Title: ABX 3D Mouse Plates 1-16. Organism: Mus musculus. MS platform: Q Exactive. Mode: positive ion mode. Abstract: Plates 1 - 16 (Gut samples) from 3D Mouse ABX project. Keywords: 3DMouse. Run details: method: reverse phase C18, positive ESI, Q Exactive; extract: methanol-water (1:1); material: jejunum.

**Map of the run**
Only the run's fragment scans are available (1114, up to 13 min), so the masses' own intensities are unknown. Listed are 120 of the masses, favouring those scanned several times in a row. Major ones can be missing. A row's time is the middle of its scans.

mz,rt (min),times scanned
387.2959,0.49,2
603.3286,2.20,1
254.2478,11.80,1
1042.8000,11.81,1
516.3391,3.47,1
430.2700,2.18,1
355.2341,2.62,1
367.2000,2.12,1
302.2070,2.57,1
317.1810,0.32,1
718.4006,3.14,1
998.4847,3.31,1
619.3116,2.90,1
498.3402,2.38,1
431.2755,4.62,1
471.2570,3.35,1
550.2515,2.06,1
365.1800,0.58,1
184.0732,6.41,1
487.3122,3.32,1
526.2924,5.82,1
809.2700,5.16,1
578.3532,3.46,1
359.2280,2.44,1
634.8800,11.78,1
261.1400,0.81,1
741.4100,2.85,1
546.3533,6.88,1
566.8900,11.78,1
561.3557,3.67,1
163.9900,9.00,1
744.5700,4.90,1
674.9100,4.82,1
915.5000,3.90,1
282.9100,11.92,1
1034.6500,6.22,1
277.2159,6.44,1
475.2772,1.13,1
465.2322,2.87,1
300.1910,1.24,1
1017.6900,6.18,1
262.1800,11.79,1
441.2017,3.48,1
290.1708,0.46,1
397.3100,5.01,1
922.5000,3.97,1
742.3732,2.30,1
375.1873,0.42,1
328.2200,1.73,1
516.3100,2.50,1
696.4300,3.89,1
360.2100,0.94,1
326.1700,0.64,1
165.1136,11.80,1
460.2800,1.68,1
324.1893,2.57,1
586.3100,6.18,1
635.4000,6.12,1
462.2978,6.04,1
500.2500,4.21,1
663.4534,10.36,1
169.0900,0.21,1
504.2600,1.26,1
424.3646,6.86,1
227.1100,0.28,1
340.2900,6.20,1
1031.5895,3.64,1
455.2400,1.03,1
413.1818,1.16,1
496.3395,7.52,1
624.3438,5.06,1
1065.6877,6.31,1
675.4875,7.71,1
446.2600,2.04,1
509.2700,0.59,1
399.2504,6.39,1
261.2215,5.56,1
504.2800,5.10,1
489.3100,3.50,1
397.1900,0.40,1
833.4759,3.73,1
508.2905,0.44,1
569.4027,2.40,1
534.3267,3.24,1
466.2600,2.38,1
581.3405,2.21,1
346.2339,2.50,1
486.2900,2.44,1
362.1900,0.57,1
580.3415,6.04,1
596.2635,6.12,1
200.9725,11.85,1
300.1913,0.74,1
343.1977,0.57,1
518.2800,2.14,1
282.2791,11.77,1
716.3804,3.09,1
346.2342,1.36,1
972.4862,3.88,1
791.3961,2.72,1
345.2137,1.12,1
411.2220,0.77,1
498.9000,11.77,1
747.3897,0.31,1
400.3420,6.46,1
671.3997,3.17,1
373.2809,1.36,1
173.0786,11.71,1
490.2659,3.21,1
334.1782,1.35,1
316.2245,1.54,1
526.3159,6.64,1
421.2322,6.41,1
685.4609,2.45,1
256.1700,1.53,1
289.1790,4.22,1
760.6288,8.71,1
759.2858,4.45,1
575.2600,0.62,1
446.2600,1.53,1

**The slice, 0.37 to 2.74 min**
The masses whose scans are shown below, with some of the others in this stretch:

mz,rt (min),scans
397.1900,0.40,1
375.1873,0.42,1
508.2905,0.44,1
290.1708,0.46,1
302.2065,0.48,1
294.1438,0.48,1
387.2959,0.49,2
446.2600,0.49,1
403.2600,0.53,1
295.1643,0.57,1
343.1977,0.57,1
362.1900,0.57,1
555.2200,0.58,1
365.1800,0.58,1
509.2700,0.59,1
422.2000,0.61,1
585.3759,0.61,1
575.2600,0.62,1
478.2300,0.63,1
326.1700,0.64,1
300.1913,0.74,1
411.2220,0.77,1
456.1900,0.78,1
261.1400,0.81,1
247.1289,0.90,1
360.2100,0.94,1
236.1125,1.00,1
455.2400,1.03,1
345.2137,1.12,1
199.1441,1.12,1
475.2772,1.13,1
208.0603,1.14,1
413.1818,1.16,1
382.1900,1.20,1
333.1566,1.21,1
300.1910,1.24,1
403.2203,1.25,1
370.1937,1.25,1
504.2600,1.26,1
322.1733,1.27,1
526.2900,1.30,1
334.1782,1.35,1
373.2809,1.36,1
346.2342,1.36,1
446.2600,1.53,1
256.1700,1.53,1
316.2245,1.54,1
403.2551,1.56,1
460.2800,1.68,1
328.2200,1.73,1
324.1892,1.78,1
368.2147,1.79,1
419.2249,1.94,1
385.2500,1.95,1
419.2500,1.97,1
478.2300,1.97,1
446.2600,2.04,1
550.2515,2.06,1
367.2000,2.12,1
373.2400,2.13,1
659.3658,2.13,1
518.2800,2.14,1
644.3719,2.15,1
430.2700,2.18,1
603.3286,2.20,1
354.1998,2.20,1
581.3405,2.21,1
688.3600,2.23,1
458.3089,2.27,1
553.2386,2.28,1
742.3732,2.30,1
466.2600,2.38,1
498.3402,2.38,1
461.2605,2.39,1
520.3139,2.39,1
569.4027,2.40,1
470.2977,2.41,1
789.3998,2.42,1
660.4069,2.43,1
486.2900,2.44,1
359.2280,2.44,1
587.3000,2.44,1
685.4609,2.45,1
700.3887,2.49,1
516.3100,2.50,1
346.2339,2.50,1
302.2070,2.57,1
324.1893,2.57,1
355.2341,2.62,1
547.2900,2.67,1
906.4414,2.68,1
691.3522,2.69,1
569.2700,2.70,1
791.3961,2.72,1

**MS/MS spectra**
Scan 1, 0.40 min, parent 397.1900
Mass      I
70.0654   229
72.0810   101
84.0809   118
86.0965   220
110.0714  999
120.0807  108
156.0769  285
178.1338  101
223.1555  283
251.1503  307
By mass alone: 156.0769 C6H10N3O2+, 120.0807 C8H10N+, 110.0714 C5H8N3+, 86.0965 C5H12N+, 84.0809 C5H10N+, 72.0810 C4H10N+, 70.0654 C4H8N+. Often a marker: 110.0714 (histidine immonium), 86.0965 (leucine or isoleucine immonium), 70.0654 (proline immonium); isomers are possible. Formula candidates: C18H29N4O4S+, score 0.29. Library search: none.

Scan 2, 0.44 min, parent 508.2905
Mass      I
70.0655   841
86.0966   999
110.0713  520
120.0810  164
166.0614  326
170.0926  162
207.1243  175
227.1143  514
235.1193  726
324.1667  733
C23H38N7O6+; most likely C23H37N7O6 as [M+H]+. No structure assigned. Confidence 0.85. Likely class: Polypeptides.
Annotated peaks: 70.0655 C4H8N+; 86.0966 C5H12N+; 110.0713 C5H8N3+; 120.0810 C8H10N+; 166.0614 C7H8N3O2+; 170.0926 C7H12N3O2+; 207.1243 C10H15N4O+; 227.1143 C9H15N4O3+; 235.1193 C11H15N4O2+; 324.1667 C14H22N5O4+ loss of C9H16N2O2

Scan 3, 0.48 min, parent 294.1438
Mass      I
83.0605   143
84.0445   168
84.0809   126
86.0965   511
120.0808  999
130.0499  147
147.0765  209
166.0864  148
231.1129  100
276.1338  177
[M+H]+ of C14H19N3O4; a weak lead is Gln-Phe, NC(=O)CCC(N)C(=O)NC(Cc1ccccc1)C(=O)O or something close to it. Confidence 0.52. Likely class: Carboxylic acids and derivatives.
Chance of each structure for C14H19N3O4 [M+H]+: Gln-Phe, NC(=O)CCC(N)C(=O)NC(Cc1ccccc1)C(=O)O 42%; Phe-Gln, NC(=O)CCC(NC(=O)C(N)Cc1ccccc1)C(=O)O 3%; none of these 55%
Annotated peaks: 83.0605 C4H7N2+; 84.0445 C4H6NO+; 84.0809 C5H10N+; 86.0965 C5H12N+; 120.0808 C8H10N+ loss of C6H10N2O4; 130.0499 C5H8NO3+ loss of C9H12N2O; 147.0765 C5H11N2O3+ loss of C9H9NO; 166.0864 C9H12NO2+ loss of C5H8N2O2; 231.1129 C13H15N2O2+ loss of CH5NO2; 276.1338 C14H18N3O3+ loss of H2O

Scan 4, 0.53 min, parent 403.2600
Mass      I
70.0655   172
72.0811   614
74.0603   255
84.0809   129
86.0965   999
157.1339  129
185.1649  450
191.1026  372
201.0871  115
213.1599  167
By mass alone: 157.1339 C8H17N2O+, 86.0965 C5H12N+, 84.0809 C5H10N+, 74.0603 C3H8NO+, 72.0811 C4H10N+, 70.0655 C4H8N+. Often a marker: 86.0965 (leucine or isoleucine immonium), 70.0655 (proline immonium); isomers are possible. Formula candidates: C23H35N2O4+, score 0.28. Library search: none.

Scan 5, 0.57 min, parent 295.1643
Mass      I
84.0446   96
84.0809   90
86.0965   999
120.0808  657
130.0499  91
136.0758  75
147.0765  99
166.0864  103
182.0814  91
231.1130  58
[M+H]+ of C15H22N2O4; a weak lead is H-Leu-Tyr-OH, CC(C)CC(N)C(=O)NC(Cc1ccc(O)cc1)C(=O)O or something close to it. Confidence 0.54. Likely class: Carboxylic acids and derivatives.
Annotated peaks: 84.0446 C4H6NO+; 84.0809 C5H10N+; 86.0965 C5H12N+; 120.0808 C8H10N+ loss of C7H13NO4; 130.0499 C5H8NO3+ loss of C10H15NO; 136.0758 C8H10NO+ loss of C7H13NO3; 147.0765 C5H11N2O3+ loss of C10H12O; 166.0864 C9H12NO2+ loss of C6H11NO2; 182.0814 C9H12NO3+ loss of C6H11NO; 231.1130 C13H15N2O2+

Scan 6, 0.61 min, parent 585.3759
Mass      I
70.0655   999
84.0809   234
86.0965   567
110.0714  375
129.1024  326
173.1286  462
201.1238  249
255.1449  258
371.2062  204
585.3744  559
By mass alone: 173.1286 C8H17N2O2+, 110.0714 C5H8N3+, 86.0965 C5H12N+, 84.0809 C5H10N+, 70.0655 C4H8N+. Often a marker: 110.0714 (histidine immonium), 86.0965 (leucine or isoleucine immonium), 84.0809 (lysine or pipecolate immonium); isomers are possible. Formula: undetermined. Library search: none.

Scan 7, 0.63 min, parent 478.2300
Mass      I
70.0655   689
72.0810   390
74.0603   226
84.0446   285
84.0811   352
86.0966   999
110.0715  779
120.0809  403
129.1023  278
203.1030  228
C22H32N5O7+; most likely C22H31N5O7 as [M+H]+. No structure assigned. Confidence 0.89. Likely class: Polypeptides. A better scan would help confirm this.
Chance of each structure for C22H31N5O7 [M+H]+: NC(=O)CCC(NC(=O)C(CO)NC(=O)C(Cc1ccccc1)NC(=O)C1CCCN1)C(=O)O (in silico) 18%; none of these 82%
Annotated peaks: 70.0655 C4H8N+; 72.0810 C4H10N+; 74.0603 C3H8NO+; 84.0446 C4H6NO+; 84.0811 C5H10N+; 86.0966 C5H12N+; 110.0715 C5H8N3+; 120.0809 C8H10N+; 203.1030 C8H15N2O4+

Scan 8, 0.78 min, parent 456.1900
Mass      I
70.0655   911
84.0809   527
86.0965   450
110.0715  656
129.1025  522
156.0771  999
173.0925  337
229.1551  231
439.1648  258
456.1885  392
Losses from the precursor: NH3 to 439.1648. By mass alone: 173.0925 C7H13N2O3+, 110.0715 C5H8N3+, 86.0965 C5H12N+, 84.0809 C5H10N+, 70.0655 C4H8N+. Often a marker: 110.0715 (histidine immonium), 86.0965 (leucine or isoleucine immonium), 84.0809 (lysine or pipecolate immonium); isomers are possible. Formula candidates: C27H26N3O4+, score 0.31; C20H31N3O7P+, score 0.19; C25H27N3NaO4+, score 0.11. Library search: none.

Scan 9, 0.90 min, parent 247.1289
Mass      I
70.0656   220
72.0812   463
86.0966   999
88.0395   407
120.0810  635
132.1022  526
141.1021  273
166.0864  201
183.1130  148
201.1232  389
C10H19N2O5+; most likely C10H18N2O5 as [M+H]+. No structure assigned. Confidence 0.97. Likely class: Carboxylic acids and derivatives.
Annotated peaks: 70.0656 C4H8N+ loss of C6H11NO5; 72.0812 C4H10N+ loss of C6H9NO5; 86.0966 C5H12N+ loss of C5H7NO5; 88.0395 C3H6NO2+ loss of C7H13NO3; 120.0810 C8H10N+; 132.1022 C6H14NO2+ loss of C4H5NO3; 141.1021 C7H13N2O+ loss of C3H6O4; 166.0864 C9H12NO2+; 183.1130 C9H15N2O2+ loss of CH2O2 + H2O; 201.1232 C9H17N2O3+ loss of CH2O2

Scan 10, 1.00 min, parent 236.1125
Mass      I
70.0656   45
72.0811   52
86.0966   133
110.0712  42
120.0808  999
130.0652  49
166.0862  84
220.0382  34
Composition C9H18NO6+; not identified further. A better scan would help confirm this. Confidence 0.96.

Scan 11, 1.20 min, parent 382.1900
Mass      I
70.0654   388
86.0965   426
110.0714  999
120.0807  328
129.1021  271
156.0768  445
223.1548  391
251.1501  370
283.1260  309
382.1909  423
By mass alone: 156.0768 C6H10N3O2+, 120.0807 C8H10N+, 110.0714 C5H8N3+, 86.0965 C5H12N+, 70.0654 C4H8N+. Often a marker: 120.0807 (phenylalanine immonium), 110.0714 (histidine immonium), 86.0965 (leucine or isoleucine immonium); isomers are possible. Formula: undetermined. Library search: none.

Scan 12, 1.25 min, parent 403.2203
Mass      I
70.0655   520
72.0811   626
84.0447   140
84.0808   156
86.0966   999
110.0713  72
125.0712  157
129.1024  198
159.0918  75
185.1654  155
C17H31N4O7+; most likely C17H30N4O7 as [M+H]+. No structure assigned. Confidence 0.90.
Annotated peaks: 70.0655 C4H8N+; 72.0811 C4H10N+; 84.0447 C4H6NO+; 84.0808 C5H10N+; 86.0966 C5H12N+; 110.0713 C5H8N3+; 125.0712 C6H9N2O+; 159.0918 C10H11N2+; 185.1654 C10H21N2O+

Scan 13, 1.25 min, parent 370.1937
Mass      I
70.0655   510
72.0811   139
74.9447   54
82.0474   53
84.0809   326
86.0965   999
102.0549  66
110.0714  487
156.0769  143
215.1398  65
By mass alone: 156.0769 C6H10N3O2+, 110.0714 C5H8N3+, 102.0549 C4H8NO2+, 86.0965 C5H12N+, 84.0809 C5H10N+, 72.0811 C4H10N+, 70.0655 C4H8N+. Often a marker: 110.0714 (histidine immonium), 86.0965 (leucine or isoleucine immonium), 84.0809 (lysine or pipecolate immonium); isomers are possible. Formula: undetermined. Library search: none.

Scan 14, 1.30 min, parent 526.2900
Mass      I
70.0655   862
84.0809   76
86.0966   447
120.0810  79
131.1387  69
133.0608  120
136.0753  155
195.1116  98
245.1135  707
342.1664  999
[M+H]+ of C24H39N5O8; a weak lead is CCC(C)C(N)C(=O)NC(C)C(=O)N1CCCC1C(=O)N1CCCC1C(=O)NC(CCC(=O)O)C(=O)O or something close to it. Confidence 0.51. Likely class: Polypeptides.
Chance of each structure for C24H39N5O8 [M+H]+: CCC(C)C(N)C(=O)NC(C)C(=O)N1CCCC1C(=O)N1CCCC1C(=O)NC(CCC(=O)O)C(=O)O 21%; CC(C)CC(N)C(=O)NC(C)C(=O)N1CCCC1C(=O)N1CCCC1C(=O)NC(CCC(=O)O)C(=O)O (in silico) 3%; none of these 76%
Annotated peaks: 70.0655 C4H8N+; 84.0809 C5H10N+; 86.0966 C5H12N+; 120.0810 C8H10N+; 133.0608 C4H9N2O3+; 136.0753 C8H10NO+; 245.1135 C10H17N2O5+; 342.1664 C15H24N3O6+ loss of C9H16N2O2

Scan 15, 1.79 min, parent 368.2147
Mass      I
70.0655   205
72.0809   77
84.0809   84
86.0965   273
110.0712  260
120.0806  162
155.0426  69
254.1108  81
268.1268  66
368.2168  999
C16H31N3NaO5+; most likely C16H31N3O5 as [M+Na]+. No structure assigned. Confidence 0.90. Likely class: Polypeptides. Another ion of the same compound would help confirm this.
Annotated peaks: 70.0655 C4H8N+; 72.0809 C4H10N+; 84.0809 C5H10N+; 86.0965 C5H12N+; 110.0712 C5H8N3+; 120.0806 C8H10N+; 155.0426 C4H8N2NaO3+; 254.1108 C9H17N3NaO4+ loss of C7H14O; 268.1268 C10H19N3NaO4+ loss of C6H12O; 368.2168 C16H31N3NaO5+ precursor

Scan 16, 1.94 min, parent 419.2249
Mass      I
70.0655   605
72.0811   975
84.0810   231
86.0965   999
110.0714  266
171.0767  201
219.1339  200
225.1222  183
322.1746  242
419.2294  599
By mass alone: 171.0767 C7H11N2O3+, 110.0714 C5H8N3+, 86.0965 C5H12N+, 84.0810 C5H10N+, 72.0811 C4H10N+, 70.0655 C4H8N+. Often a marker: 110.0714 (histidine immonium), 86.0965 (leucine or isoleucine immonium), 84.0810 (lysine or pipecolate immonium); isomers are possible. Formula candidates: C16H31N6O7+, score 0.19. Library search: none.

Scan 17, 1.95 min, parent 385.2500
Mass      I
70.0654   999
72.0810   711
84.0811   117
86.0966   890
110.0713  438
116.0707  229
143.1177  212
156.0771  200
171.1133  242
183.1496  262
By mass alone: 171.1133 C8H15N2O2+, 156.0771 C6H10N3O2+, 116.0707 C5H10NO2+, 110.0713 C5H8N3+, 86.0966 C5H12N+, 84.0811 C5H10N+, 72.0810 C4H10N+, 70.0654 C4H8N+. Often a marker: 110.0713 (histidine immonium), 86.0966 (leucine or isoleucine immonium), 70.0654 (proline immonium); isomers are possible. Formula: undetermined. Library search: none.

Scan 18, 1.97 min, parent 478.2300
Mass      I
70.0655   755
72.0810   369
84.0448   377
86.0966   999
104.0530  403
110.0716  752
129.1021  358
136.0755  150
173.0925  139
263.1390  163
By mass alone: 173.0925 C7H13N2O3+, 110.0716 C5H8N3+, 86.0966 C5H12N+, 84.0448 C4H6NO+, 72.0810 C4H10N+, 70.0655 C4H8N+. Often a marker: 110.0716 (histidine immonium), 86.0966 (leucine or isoleucine immonium), 84.0448 (glutamate or glutamine fragment); isomers are possible. Formula candidates: C22H32N5O7+, score 0.08. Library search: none.

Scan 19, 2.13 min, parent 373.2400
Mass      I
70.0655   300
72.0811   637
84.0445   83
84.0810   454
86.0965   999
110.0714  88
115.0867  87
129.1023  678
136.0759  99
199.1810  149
By mass alone: 136.0759 C8H10NO+, 115.0867 C5H11N2O+, 110.0714 C5H8N3+, 86.0965 C5H12N+, 84.0810 C5H10N+, 84.0445 C4H6NO+, 72.0811 C4H10N+, 70.0655 C4H8N+. Often a marker: 86.0965 (leucine or isoleucine immonium), 84.0810 (lysine or pipecolate immonium), 70.0655 (proline immonium); isomers are possible. Formula: undetermined. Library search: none.

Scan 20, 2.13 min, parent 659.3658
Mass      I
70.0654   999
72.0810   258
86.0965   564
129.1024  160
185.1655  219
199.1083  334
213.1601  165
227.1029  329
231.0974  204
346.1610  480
By mass alone: 86.0965 C5H12N+, 72.0810 C4H10N+, 70.0654 C4H8N+. Often a marker: 86.0965 (leucine or isoleucine immonium), 70.0654 (proline immonium); isomers are possible. Formula: undetermined. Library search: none.

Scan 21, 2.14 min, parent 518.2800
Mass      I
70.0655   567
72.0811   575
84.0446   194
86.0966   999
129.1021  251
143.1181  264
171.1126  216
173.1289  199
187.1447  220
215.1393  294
By mass alone: 173.1289 C8H17N2O2+, 143.1181 C7H15N2O+, 86.0966 C5H12N+, 84.0446 C4H6NO+, 72.0811 C4H10N+, 70.0655 C4H8N+. Often a marker: 86.0966 (leucine or isoleucine immonium), 84.0446 (glutamate or glutamine fragment), 70.0655 (proline immonium); isomers are possible. Formula: undetermined. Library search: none.

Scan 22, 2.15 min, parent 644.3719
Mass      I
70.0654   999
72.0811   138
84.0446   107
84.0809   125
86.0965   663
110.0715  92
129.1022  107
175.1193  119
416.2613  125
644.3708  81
Tentative composition C27H50N9O9+. A better scan would help confirm this. Confidence 0.73.
Annotated peaks: 70.0654 C4H8N+; 72.0811 C4H10N+; 84.0446 C4H6NO+; 84.0809 C5H10N+; 86.0965 C5H12N+; 110.0715 C5H8N3+; 175.1193 C6H15N4O2+; 644.3708 C27H50N9O9+ precursor

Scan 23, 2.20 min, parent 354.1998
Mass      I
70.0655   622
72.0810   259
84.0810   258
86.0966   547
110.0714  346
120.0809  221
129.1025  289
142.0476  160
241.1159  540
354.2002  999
C15H29N3NaO5+; most likely C15H29N3O5 as [M+Na]+. No structure assigned. Confidence 0.88. Likely class: Polypeptides.
Chance of each structure for C15H29N3O5 [M+Na]+: Val-Thr-Ile, CCC(C)C(NC(=O)C(NC(=O)C(N)C(C)C)C(C)O)C(=O)O 11%; Val-Thr-Leu, CC(C)CC(NC(=O)C(NC(=O)C(N)C(C)C)C(C)O)C(=O)O 3%; none of these 86%
Annotated peaks: 70.0655 C4H8N+; 72.0810 C4H10N+; 84.0810 C5H10N+; 86.0966 C5H12N+; 110.0714 C5H8N3+; 120.0809 C8H10N+; 142.0476 C4H9NNaO3+; 241.1159 C9H18N2NaO4+ loss of C6H11NO; 354.2002 C15H29N3NaO5+ precursor

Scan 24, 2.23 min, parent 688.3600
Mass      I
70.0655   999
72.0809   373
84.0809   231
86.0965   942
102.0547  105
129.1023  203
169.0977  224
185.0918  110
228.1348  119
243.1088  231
By mass alone: 169.0977 C8H13N2O2+, 102.0547 C4H8NO2+, 86.0965 C5H12N+, 84.0809 C5H10N+, 72.0809 C4H10N+, 70.0655 C4H8N+. Often a marker: 86.0965 (leucine or isoleucine immonium), 84.0809 (lysine or pipecolate immonium), 70.0655 (proline immonium); isomers are possible. Formula candidates: C27H54N5O15+, score 0.11. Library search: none.

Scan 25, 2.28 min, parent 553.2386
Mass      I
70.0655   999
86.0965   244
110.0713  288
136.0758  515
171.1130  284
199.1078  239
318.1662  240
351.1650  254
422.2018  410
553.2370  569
By mass alone: 171.1130 C8H15N2O2+, 136.0758 C8H10NO+, 110.0713 C5H8N3+, 86.0965 C5H12N+, 70.0655 C4H8N+. Often a marker: 136.0758 (tyrosine immonium), 110.0713 (histidine immonium), 86.0965 (leucine or isoleucine immonium); isomers are possible. Formula: undetermined. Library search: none.

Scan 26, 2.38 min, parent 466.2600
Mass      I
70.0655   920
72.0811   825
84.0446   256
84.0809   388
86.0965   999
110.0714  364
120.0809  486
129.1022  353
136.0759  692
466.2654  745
By mass alone: 136.0759 C8H10NO+, 120.0809 C8H10N+, 110.0714 C5H8N3+, 86.0965 C5H12N+, 84.0809 C5H10N+, 84.0446 C4H6NO+, 72.0811 C4H10N+, 70.0655 C4H8N+. Often a marker: 136.0759 (tyrosine immonium), 120.0809 (phenylalanine immonium), 110.0714 (histidine immonium); isomers are possible. Formula: undetermined. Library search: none.

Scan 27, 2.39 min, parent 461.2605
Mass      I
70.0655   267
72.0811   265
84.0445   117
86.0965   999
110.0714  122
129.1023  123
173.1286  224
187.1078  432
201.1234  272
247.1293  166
C20H37N4O8+; most likely C20H36N4O8 as [M+H]+. No structure assigned. Confidence 0.76.
Annotated peaks: 70.0655 C4H8N+; 72.0811 C4H10N+; 84.0445 C4H6NO+; 86.0965 C5H12N+; 110.0714 C5H8N3+; 173.1286 C8H17N2O2+; 187.1078 C8H15N2O3+; 201.1234 C9H17N2O3+; 247.1293 C10H19N2O5+

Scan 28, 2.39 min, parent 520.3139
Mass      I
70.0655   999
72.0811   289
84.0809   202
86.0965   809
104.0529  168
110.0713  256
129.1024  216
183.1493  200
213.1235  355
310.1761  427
C26H42N5O6+; most likely C26H41N5O6 as [M+H]+. No structure assigned. Confidence 0.98. Likely class: Polypeptides.
Chance of each structure for C26H41N5O6 [M+H]+: CCC(C)C(N)C(=O)N1CCCC1C(=O)N1CCCC1C(=O)N1CCCC1C(=O)N1CCCC1C(=O)O (in silico) 13%; CC(C)CC(N)C(=O)N1CCCC1C(=O)N1CCCC1C(=O)N1CCCC1C(=O)N1CCCC1C(=O)O (in silico) 7%; none of these 80%
Annotated peaks: 70.0655 C4H8N+; 72.0811 C4H10N+; 84.0809 C5H10N+; 86.0965 C5H12N+; 110.0713 C5H8N3+; 183.1493 C10H19N2O+; 213.1235 C10H17N2O3+; 310.1761 C15H24N3O4+

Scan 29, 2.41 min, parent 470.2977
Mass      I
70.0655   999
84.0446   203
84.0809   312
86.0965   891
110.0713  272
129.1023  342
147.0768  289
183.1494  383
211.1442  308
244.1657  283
C22H40N5O6+; most likely C22H39N5O6 as [M+H]+. No structure assigned. Confidence 0.95.
Annotated peaks: 70.0655 C4H8N+; 84.0446 C4H6NO+; 84.0809 C5H10N+; 86.0965 C5H12N+; 110.0713 C5H8N3+; 147.0768 C5H11N2O3+; 183.1494 C10H19N2O+; 211.1442 C11H19N2O2+; 244.1657 C11H22N3O3+

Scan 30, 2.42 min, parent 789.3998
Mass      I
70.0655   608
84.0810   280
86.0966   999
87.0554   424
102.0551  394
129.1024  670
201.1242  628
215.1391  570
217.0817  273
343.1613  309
C33H57N8O14+; most likely C33H56N8O14 as [M+H]+. No structure assigned. Confidence 0.90. Likely class: Polypeptides.
Annotated peaks: 70.0655 C4H8N+; 84.0810 C5H10N+; 86.0966 C5H12N+; 87.0554 C3H7N2O+; 102.0551 C4H8NO2+; 201.1242 C9H17N2O3+; 215.1391 C10H19N2O3+; 217.0817 C8H13N2O5+

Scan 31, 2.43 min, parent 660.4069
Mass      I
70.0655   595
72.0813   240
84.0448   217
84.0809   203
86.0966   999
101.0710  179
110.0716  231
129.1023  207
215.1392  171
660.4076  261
C31H55N7NaO7+; most likely C31H55N7O7 as [M+Na]+. No structure assigned. Another ion of the same compound would help confirm this. Confidence 0.82.
Annotated peaks: 70.0655 C4H8N+; 72.0813 C4H10N+; 84.0448 C4H6NO+; 84.0809 C5H10N+; 86.0966 C5H12N+; 101.0710 C4H9N2O+; 110.0716 C5H8N3+; 215.1392 C10H19N2O3+; 660.4076 C31H55N7NaO7+ precursor

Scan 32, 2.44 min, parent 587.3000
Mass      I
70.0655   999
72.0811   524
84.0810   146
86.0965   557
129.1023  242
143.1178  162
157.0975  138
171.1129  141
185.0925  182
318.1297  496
By mass alone: 171.1129 C8H15N2O2+, 157.0975 C7H13N2O2+, 143.1178 C7H15N2O+, 86.0965 C5H12N+, 84.0810 C5H10N+, 72.0811 C4H10N+, 70.0655 C4H8N+. Often a marker: 86.0965 (leucine or isoleucine immonium), 70.0655 (proline immonium); isomers are possible. Formula: undetermined. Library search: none.

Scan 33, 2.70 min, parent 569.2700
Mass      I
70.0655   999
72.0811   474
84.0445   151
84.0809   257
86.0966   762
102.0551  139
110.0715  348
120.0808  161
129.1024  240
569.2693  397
C26H38N6NaO7+; most likely C26H38N6O7 as [M+Na]+. No structure assigned. Another ion of the same compound would help confirm this. Confidence 0.84.
Annotated peaks: 70.0655 C4H8N+; 72.0811 C4H10N+; 84.0445 C4H6NO+; 84.0809 C5H10N+; 86.0966 C5H12N+; 102.0551 C4H8NO2+; 110.0715 C5H8N3+; 120.0808 C8H10N+; 569.2693 C26H38N6NaO7+ precursor

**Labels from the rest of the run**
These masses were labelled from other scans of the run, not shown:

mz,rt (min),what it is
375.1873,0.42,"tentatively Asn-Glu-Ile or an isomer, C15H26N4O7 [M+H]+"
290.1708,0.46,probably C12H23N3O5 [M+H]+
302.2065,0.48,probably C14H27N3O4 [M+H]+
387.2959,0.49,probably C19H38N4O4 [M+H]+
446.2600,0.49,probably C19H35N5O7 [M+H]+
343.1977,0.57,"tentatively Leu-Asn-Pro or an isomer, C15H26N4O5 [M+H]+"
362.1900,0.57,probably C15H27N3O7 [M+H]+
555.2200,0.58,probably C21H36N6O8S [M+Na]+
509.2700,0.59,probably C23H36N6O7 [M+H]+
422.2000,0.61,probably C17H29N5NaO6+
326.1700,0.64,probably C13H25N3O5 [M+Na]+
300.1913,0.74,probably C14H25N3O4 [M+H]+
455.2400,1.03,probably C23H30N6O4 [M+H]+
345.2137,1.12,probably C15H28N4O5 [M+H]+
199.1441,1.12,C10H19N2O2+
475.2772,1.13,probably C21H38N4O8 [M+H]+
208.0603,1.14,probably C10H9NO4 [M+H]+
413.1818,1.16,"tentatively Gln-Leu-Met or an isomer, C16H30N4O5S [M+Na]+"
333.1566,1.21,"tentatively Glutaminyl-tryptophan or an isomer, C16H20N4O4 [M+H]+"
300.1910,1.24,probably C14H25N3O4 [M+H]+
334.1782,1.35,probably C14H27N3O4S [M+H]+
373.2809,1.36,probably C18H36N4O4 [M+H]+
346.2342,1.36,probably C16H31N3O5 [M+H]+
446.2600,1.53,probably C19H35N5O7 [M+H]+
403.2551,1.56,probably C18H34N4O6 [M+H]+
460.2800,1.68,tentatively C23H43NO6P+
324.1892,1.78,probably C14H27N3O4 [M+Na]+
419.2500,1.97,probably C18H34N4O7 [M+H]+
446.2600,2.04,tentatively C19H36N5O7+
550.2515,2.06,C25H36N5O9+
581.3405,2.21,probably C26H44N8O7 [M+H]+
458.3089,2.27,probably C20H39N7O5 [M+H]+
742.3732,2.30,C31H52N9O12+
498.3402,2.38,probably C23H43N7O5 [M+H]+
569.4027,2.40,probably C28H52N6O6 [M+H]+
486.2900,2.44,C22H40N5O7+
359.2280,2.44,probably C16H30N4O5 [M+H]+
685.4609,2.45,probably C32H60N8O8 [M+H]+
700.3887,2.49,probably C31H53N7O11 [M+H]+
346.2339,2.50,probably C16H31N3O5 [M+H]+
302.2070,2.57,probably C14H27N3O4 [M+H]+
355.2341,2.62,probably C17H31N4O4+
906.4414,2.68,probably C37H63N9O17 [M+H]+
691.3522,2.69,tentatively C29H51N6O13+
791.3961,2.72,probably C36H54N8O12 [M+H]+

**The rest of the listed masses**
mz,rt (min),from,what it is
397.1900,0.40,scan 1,no label
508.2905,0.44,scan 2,probably C23H37N7O6 [M+H]+
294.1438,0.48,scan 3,"tentatively Gln-Phe or an isomer, C14H19N3O4 [M+H]+"
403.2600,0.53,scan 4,no label
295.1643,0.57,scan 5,"tentatively H-Leu-Tyr-OH or an isomer, C15H22N2O4 [M+H]+"
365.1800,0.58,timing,probably [M+Na]+ of the molecule that gives 343.1977 (tentatively Leu-Asn-Pro or an isomer)
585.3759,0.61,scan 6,no label
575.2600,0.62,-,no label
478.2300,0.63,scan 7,probably C22H31N5O7 [M+H]+
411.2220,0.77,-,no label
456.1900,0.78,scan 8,no label
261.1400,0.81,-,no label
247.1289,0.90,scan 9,probably C10H18N2O5 [M+H]+
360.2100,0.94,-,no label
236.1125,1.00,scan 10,probably C9H18NO6+
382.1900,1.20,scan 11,no label
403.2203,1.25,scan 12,probably C17H30N4O7 [M+H]+
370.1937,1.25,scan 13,no label
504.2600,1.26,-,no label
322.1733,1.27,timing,probably [M+Na]+ of the molecule that gives 300.1910 (C14H25N3O4)
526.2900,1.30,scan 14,"tentatively CCC(C)C(N)C(=O)NC(C)C(=O)N1CCCC1C(=O)N1CCCC1C(=O)NC(CCC(=O)O)C(=O)O or an isomer, C24H39N5O8 [M+H]+"
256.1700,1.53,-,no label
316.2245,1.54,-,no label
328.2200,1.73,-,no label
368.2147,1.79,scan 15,probably C16H31N3O5 [M+Na]+
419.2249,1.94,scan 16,no label
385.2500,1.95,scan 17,no label
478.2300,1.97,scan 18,no label
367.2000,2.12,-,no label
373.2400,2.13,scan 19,no label
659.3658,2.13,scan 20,no label
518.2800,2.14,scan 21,no label
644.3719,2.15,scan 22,tentatively C27H50N9O9+
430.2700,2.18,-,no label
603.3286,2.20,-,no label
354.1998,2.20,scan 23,probably C15H29N3O5 [M+Na]+
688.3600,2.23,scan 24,no label
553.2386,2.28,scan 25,no label
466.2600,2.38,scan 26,no label
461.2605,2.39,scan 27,probably C20H36N4O8 [M+H]+
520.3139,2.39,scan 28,probably C26H41N5O6 [M+H]+
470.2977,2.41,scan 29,probably C22H39N5O6 [M+H]+
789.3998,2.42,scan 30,probably C33H56N8O14 [M+H]+
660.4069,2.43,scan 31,probably C31H55N7O7 [M+Na]+
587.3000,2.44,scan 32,no label
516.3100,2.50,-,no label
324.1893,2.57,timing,probably [M+Na]+ of the molecule that gives 302.2070 (C14H27N3O4)
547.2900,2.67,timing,probably [M+H]+ of the molecule that gives 569.2700 (C26H38N6O7)
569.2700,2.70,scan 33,probably C26H38N6O7 [M+Na]+

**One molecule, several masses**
- At 0.57 min, 2 masses probably come from one molecule, tentatively Leu-Asn-Pro or an isomer (C15H26N4O5): 343.1977 [M+H]+ and 365.1800 [M+Na]+.
- At 1.24 min, 2 masses probably come from one molecule, C14H25N3O4: 300.1910 [M+H]+ and 322.1733 [M+Na]+.
- At 2.57 min, 2 masses probably come from one molecule, C14H27N3O4: 302.2070 [M+H]+ and 324.1893 [M+Na]+.
- At 2.70 min, 2 masses probably come from one molecule, C26H38N6O7: 569.2700 [M+Na]+ and 547.2900 [M+H]+.